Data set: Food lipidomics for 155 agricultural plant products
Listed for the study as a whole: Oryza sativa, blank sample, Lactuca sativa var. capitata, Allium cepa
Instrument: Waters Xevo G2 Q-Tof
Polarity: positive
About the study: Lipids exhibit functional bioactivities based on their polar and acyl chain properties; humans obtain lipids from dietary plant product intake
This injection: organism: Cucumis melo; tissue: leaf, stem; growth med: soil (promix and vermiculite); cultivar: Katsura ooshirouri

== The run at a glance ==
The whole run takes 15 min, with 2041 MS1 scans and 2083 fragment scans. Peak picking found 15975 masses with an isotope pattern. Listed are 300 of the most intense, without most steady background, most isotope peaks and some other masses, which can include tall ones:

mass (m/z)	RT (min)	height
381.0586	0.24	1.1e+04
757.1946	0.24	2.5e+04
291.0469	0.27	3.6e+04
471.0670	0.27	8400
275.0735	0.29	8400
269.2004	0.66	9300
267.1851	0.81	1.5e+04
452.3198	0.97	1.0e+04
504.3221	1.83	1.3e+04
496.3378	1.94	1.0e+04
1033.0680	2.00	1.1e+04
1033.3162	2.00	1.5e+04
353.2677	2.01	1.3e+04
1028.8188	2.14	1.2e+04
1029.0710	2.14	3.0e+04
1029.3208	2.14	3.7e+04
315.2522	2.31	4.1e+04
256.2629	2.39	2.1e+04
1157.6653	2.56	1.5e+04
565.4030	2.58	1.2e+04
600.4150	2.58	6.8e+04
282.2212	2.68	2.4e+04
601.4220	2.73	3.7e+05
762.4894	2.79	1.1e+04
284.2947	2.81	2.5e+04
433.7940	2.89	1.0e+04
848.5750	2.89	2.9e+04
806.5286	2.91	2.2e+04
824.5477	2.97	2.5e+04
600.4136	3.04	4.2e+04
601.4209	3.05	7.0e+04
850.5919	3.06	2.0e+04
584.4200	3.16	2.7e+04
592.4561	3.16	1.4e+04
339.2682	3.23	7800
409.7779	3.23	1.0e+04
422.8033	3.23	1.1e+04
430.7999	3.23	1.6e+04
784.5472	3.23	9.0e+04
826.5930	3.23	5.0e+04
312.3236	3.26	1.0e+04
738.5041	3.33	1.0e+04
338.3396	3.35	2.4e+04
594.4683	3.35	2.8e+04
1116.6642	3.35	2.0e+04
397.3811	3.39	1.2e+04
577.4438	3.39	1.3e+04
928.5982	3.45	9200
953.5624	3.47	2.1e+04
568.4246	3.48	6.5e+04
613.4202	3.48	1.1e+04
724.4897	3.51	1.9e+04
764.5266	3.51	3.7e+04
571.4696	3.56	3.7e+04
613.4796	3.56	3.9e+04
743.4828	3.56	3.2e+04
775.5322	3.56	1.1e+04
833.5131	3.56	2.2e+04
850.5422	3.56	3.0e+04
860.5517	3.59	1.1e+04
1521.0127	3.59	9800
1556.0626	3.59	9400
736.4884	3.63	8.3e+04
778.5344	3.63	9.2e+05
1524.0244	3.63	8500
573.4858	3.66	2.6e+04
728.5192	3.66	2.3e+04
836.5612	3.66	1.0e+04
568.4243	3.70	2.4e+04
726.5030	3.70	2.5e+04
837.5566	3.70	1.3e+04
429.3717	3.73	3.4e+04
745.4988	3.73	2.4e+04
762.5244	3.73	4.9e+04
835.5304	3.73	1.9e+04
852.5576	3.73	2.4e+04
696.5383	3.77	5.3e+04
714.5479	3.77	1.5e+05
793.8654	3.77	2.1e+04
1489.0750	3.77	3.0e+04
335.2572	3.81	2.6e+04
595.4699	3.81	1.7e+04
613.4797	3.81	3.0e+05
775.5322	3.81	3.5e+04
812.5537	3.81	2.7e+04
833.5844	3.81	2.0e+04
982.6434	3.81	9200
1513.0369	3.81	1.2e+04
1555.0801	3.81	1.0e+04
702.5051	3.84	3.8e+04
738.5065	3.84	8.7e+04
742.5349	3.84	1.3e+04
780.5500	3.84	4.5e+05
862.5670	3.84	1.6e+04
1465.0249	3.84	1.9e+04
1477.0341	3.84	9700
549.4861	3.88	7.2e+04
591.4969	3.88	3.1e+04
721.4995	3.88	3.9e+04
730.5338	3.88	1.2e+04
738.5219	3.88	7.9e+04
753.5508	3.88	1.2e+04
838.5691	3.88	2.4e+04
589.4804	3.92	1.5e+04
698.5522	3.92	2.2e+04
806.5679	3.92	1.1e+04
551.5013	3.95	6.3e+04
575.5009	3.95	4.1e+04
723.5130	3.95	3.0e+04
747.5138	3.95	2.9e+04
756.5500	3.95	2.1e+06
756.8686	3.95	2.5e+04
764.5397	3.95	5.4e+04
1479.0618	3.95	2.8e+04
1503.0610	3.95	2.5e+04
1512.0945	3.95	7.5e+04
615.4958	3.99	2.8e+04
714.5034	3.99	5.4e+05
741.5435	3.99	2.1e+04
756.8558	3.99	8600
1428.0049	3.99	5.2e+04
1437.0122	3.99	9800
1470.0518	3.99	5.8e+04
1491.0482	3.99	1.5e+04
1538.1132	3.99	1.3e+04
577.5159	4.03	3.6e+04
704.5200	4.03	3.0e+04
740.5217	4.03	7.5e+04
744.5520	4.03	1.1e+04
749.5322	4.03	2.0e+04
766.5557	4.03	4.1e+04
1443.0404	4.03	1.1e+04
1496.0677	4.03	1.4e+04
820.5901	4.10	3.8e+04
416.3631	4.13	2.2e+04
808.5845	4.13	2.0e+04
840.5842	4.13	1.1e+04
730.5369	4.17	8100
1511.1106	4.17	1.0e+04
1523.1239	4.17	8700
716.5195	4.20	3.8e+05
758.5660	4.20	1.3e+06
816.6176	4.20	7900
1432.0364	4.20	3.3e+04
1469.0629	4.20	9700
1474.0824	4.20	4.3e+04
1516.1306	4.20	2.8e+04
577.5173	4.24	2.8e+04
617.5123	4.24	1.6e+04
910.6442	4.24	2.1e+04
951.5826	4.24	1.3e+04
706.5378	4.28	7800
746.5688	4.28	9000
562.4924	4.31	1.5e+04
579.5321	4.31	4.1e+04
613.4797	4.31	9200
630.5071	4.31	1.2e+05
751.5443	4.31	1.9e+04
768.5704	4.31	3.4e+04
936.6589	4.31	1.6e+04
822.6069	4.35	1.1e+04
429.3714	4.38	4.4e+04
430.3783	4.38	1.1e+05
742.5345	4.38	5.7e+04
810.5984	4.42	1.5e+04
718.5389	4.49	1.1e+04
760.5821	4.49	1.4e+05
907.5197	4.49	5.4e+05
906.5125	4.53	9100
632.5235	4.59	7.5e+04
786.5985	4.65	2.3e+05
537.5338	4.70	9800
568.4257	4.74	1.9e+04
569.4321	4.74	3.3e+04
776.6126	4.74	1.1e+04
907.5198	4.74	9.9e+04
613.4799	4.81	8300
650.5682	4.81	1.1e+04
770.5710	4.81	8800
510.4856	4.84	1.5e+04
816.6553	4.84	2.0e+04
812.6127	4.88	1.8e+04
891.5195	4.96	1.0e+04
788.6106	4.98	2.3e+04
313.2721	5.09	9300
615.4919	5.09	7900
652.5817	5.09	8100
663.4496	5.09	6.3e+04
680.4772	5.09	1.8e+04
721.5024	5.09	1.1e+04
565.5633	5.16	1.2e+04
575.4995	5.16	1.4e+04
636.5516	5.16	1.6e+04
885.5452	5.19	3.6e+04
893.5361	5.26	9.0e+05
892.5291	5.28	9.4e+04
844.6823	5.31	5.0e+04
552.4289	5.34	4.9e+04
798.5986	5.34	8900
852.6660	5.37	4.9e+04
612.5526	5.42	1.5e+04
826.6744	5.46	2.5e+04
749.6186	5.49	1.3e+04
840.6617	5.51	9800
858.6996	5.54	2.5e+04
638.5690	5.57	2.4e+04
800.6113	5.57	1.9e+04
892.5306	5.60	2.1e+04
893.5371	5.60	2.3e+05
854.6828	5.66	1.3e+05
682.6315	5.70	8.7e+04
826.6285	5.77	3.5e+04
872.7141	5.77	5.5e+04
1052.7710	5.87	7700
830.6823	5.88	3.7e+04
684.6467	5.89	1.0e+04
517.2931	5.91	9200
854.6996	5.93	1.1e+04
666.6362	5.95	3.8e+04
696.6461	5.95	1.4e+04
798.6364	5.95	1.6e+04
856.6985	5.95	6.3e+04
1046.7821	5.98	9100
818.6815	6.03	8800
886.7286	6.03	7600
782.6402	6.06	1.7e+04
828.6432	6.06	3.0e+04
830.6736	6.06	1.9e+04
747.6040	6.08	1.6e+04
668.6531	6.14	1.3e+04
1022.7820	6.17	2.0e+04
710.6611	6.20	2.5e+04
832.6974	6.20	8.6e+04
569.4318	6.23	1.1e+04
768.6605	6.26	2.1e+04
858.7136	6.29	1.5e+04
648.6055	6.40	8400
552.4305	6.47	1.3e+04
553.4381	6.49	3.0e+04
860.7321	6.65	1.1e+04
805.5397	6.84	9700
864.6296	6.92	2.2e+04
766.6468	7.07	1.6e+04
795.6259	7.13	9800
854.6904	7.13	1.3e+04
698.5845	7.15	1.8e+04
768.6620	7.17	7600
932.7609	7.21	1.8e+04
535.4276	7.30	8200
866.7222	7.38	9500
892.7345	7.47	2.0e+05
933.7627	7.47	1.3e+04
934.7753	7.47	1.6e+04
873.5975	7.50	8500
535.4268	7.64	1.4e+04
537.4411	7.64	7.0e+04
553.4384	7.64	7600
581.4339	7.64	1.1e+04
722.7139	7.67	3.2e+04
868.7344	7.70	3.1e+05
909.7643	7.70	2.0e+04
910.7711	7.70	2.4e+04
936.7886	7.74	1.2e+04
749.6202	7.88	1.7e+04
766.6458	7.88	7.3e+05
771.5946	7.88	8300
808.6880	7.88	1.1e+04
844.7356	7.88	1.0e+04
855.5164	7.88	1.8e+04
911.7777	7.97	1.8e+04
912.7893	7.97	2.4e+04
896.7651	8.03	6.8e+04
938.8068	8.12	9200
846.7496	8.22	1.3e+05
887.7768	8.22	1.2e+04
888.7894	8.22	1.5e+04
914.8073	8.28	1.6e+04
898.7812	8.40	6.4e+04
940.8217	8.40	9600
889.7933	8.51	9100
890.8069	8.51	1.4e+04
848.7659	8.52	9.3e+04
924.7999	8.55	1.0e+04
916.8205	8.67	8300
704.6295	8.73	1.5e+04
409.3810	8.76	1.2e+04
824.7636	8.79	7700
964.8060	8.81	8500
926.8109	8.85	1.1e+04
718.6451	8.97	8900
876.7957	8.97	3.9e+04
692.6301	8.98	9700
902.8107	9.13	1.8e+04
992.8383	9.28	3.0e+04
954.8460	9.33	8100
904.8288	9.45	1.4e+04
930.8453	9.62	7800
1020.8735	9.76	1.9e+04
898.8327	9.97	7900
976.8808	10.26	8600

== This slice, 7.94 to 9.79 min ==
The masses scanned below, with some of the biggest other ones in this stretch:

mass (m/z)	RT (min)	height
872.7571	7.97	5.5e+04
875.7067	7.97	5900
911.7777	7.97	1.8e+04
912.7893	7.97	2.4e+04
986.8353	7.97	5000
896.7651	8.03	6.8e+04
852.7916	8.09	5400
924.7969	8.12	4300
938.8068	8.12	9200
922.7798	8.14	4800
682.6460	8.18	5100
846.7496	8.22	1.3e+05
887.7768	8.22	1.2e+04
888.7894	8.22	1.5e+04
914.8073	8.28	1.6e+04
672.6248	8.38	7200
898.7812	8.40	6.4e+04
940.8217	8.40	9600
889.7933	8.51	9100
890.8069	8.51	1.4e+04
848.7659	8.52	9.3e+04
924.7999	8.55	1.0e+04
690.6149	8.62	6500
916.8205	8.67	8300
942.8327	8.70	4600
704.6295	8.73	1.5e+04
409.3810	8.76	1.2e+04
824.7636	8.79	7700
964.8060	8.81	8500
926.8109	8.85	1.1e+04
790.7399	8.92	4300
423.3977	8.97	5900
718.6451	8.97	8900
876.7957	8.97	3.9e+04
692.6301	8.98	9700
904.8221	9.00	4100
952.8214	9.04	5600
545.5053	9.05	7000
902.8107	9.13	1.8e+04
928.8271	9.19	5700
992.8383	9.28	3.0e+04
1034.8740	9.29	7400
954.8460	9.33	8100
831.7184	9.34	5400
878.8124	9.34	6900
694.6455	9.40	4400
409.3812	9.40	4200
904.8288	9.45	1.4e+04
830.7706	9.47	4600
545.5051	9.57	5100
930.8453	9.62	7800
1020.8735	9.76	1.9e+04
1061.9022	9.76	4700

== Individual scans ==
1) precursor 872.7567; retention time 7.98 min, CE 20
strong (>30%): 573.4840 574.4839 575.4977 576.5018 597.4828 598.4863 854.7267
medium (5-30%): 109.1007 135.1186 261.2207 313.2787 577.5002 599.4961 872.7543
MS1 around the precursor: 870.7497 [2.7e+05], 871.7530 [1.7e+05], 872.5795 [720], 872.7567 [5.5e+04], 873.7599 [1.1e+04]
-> Ion formula C55H100NO6+; adduct and structure open. The selected precursor is its M+2 isotope peak.

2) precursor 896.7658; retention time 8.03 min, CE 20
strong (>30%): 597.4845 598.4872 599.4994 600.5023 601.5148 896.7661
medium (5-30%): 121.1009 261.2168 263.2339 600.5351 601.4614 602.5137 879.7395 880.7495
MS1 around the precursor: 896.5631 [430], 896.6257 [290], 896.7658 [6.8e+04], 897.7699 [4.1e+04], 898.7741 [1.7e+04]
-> Ion formula C57H102NO6+; adduct and structure open. This scan alone may not settle the call.

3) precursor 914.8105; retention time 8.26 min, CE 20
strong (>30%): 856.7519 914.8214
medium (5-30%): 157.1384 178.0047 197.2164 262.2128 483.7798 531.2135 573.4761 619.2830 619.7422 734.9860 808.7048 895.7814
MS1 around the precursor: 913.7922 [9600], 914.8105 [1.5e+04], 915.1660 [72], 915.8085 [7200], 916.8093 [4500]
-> Best ion formula, uncertain: C58H108NO6+.

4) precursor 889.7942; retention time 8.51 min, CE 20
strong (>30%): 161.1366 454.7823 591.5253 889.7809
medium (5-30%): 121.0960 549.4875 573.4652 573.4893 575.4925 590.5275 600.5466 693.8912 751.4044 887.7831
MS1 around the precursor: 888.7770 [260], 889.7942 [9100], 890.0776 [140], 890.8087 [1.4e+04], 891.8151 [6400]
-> Ion formula C55H105N2O6+; adduct and structure open. This ion alone may not settle the call.

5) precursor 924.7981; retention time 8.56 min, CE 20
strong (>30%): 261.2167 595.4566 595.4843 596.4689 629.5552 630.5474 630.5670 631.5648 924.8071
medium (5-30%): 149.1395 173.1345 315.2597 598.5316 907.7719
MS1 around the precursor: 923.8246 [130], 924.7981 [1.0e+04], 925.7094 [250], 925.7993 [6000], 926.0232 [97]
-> Ion formula C59H106NO6+; adduct and structure open. (p = 0.98). Likely class: Glycerolipids.
Assigned peaks: 595.4566 C38H61NO4+•; 596.4689 C38H62NO4+; 598.5316 C40H70O3+•; 630.5474 C40H72NO4+; 630.5670 C37H76NO6+; 631.5648 C41H75O4+; 907.7719 C59H103O6+ (NH3 lost); 924.8071 C59H106NO6+ (precursor)

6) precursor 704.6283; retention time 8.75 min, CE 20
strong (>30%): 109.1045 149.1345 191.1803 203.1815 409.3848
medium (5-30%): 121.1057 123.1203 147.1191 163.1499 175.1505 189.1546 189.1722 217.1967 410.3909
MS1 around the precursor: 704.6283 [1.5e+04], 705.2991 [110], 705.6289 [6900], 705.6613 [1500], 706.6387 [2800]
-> Ion formula C48H82NO2+; adduct and structure open. This scan alone may not settle the call. Some main peaks are unassigned, so the spectrum may be mixed.

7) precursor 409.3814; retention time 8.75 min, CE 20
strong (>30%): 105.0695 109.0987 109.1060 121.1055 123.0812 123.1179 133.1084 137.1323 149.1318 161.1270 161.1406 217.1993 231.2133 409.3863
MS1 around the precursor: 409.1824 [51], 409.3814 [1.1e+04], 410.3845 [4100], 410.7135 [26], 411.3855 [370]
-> Ion formula C30H49+; adduct and structure open. This scan alone may not settle the call. Some main peaks are unassigned, so the spectrum may be mixed.

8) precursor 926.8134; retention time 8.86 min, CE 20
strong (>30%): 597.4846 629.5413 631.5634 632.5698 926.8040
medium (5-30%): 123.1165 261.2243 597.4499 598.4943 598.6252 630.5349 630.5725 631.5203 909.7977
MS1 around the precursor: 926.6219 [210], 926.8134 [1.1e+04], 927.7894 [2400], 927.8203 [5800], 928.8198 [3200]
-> Low-mass fragments fit 123.1165 C9H15+.

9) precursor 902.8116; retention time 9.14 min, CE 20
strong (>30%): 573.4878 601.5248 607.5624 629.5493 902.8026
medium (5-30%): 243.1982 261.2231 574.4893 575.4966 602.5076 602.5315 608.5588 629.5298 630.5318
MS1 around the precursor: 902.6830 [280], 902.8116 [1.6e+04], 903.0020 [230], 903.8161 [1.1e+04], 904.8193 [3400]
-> Ion formula C57H108NO6+; adduct and structure open. This scan alone may not settle the call.

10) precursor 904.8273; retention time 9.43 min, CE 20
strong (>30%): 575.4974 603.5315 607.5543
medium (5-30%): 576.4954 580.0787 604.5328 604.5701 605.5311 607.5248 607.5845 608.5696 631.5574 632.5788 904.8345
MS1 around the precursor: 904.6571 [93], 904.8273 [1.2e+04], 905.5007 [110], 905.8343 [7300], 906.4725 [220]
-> Best ion formula, uncertain: C57H110NO6+. This scan alone may not settle the call.

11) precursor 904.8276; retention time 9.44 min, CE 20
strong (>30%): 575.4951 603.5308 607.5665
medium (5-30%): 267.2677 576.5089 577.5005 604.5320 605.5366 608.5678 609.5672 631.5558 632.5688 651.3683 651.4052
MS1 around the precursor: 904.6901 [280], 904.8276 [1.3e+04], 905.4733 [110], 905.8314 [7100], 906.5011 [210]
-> Best ion formula, uncertain: C57H110NO6+. This scan alone may not settle the call.

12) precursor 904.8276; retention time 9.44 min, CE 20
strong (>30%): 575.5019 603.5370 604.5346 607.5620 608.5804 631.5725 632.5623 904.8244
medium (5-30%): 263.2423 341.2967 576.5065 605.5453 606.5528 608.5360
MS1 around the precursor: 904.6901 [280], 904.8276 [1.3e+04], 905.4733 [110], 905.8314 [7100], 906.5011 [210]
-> Ion formula C57H110NO6+; adduct and structure open. (p = 0.95). Likely class: Glycerolipids. This scan alone may not settle the call.
Assigned peaks: 575.5019 C37H67O4+; 603.5370 C39H71O4+; 632.5623 C40H74NO4+; 904.8244 C57H110NO6+ (precursor)

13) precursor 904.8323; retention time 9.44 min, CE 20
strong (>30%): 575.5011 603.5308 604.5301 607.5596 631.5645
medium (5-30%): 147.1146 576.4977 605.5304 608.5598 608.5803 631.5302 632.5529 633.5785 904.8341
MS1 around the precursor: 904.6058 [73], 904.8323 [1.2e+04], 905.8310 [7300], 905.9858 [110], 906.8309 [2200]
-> Ion formula C57H110NO6+; adduct and structure open. This scan alone may not settle the call.

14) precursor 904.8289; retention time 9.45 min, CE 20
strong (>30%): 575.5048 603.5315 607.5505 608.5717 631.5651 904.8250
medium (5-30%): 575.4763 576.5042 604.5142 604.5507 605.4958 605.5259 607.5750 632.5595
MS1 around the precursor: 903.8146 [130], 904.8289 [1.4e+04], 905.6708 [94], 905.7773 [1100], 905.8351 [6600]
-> Ion formula C57H110NO6+; adduct and structure open. (p = 0.92). Likely class: Glycerolipids. This scan alone may not settle the call.
Assigned peaks: 575.5048 C37H67O4+; 604.5507 C35H74NO6+; 631.5651 C41H75O4+; 632.5595 C40H74NO4+; 904.8250 C57H110NO6+ (precursor)

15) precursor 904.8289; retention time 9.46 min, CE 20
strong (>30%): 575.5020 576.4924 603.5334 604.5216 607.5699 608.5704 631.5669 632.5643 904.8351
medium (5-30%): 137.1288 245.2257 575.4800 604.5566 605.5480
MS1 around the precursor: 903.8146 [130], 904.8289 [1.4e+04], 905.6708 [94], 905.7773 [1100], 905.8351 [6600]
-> Ion formula C57H110NO6+; adduct and structure open. This scan alone may not settle the call.

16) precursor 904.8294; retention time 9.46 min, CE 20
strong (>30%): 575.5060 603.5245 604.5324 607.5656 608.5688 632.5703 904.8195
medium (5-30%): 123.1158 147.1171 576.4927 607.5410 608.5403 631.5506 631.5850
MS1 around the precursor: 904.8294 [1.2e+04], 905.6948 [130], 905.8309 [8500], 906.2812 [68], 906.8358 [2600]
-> Best ion formula, uncertain: C57H110NO6+. This scan alone may not settle the call. (p = 0.90).
Assigned peaks: 147.1171 C11H15+; 575.5060 C37H67O4+; 603.5245 C38H69NO4+•; 604.5324 C38H70NO4+; 607.5656 C39H75O4+; 631.5506 C40H73NO4+•; 631.5850 C38H79O6+

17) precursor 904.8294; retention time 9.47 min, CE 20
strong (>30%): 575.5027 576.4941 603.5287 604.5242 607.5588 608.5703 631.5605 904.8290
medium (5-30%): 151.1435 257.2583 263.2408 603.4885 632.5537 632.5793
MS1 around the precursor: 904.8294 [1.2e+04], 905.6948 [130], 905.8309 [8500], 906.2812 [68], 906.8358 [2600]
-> Best ion formula, uncertain: C57H110NO6+. This scan alone may not settle the call.

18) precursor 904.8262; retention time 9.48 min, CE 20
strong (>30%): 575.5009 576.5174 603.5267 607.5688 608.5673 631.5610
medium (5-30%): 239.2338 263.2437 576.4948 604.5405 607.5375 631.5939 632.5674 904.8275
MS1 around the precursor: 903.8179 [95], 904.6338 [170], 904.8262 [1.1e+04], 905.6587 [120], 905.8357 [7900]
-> Ion formula C57H110NO6+; adduct and structure open. This scan alone may not settle the call.

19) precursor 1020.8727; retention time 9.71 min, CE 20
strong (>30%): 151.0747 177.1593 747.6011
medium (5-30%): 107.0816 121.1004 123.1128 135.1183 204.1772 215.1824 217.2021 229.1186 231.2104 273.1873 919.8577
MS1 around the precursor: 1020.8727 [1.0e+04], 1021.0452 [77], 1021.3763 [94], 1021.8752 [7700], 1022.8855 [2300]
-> Low-mass fragments fit 107.0816 C3H11N2O2+.

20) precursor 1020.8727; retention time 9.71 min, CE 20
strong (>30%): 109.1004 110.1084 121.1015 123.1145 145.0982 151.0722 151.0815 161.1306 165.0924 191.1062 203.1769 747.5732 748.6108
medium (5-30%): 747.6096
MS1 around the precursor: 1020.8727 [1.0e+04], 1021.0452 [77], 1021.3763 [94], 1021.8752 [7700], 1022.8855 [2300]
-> Low-mass fragments fit 109.1004 C8H13+.

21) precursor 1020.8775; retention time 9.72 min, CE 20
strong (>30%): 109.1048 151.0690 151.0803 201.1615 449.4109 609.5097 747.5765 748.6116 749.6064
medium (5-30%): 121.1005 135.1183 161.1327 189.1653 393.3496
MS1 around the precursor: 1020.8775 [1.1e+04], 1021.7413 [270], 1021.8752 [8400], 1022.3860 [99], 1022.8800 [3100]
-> Low-mass fragments fit 161.1327 C12H17+.

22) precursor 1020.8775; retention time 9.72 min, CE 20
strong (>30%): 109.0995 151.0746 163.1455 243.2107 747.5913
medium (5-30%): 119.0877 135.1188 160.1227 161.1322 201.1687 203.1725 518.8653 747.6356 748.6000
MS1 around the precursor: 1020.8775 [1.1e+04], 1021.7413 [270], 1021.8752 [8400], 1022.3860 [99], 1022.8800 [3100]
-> Low-mass fragments fit 161.1322 C12H17+.

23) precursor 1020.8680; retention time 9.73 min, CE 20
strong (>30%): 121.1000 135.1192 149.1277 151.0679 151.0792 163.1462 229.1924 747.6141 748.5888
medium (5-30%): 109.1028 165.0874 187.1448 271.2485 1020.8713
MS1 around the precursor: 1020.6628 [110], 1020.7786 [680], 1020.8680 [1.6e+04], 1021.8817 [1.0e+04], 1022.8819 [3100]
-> Low-mass fragments fit 149.1277 C6H17N2O2+.

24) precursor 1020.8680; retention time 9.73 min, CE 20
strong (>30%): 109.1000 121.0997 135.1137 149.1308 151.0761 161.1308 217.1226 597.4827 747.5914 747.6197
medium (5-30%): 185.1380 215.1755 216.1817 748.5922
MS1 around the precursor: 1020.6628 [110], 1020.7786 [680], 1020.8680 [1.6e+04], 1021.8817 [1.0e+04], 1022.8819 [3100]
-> Low-mass fragments fit 151.0761 C9H11O2+.

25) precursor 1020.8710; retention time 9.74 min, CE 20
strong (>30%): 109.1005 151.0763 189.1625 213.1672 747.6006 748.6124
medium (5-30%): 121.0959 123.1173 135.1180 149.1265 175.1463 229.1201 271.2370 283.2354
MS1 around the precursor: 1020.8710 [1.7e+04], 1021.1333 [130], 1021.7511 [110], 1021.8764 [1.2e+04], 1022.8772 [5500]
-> Low-mass fragments fit 123.1173 C9H15+, 109.1005 C8H13+.

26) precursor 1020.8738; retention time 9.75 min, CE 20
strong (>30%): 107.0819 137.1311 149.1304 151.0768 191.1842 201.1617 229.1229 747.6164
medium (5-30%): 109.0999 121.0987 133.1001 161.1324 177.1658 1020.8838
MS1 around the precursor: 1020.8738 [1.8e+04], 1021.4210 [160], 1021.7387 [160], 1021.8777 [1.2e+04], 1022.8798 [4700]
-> Low-mass fragments fit 161.1324 C12H17+.

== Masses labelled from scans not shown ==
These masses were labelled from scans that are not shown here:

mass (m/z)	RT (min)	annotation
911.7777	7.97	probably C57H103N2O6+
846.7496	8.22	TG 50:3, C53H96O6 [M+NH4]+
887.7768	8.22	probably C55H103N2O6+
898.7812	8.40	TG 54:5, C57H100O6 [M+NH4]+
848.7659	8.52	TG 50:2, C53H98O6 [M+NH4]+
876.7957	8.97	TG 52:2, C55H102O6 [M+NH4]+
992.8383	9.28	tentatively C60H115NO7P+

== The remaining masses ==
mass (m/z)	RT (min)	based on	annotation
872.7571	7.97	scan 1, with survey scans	probably an isotope peak of 870.7496
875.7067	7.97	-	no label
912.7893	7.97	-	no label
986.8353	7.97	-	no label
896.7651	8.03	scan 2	probably C57H102NO6+
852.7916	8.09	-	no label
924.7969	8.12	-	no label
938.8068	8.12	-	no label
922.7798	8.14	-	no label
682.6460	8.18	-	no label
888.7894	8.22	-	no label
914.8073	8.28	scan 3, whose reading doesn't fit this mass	no label
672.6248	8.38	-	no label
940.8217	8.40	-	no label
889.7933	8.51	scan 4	probably C55H105N2O6+
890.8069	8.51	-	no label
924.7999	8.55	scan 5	C59H106NO6+
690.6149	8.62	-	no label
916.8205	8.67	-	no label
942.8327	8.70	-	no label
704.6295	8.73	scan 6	probably C48H82NO2+ (the spectrum may be mixed)
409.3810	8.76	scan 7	probably C30H49+ (the spectrum may be mixed)
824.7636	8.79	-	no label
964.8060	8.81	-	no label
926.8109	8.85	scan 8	no label
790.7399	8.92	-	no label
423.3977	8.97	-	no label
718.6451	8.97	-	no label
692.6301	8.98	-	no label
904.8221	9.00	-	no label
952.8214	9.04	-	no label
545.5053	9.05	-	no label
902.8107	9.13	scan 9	probably C57H108NO6+
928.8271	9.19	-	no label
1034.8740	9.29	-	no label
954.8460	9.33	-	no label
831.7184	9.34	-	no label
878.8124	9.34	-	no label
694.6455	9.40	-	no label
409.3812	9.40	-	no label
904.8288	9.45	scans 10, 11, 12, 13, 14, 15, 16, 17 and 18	tentatively C57H110NO6+
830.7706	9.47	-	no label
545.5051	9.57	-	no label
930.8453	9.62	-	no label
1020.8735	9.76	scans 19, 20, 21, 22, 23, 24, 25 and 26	no label
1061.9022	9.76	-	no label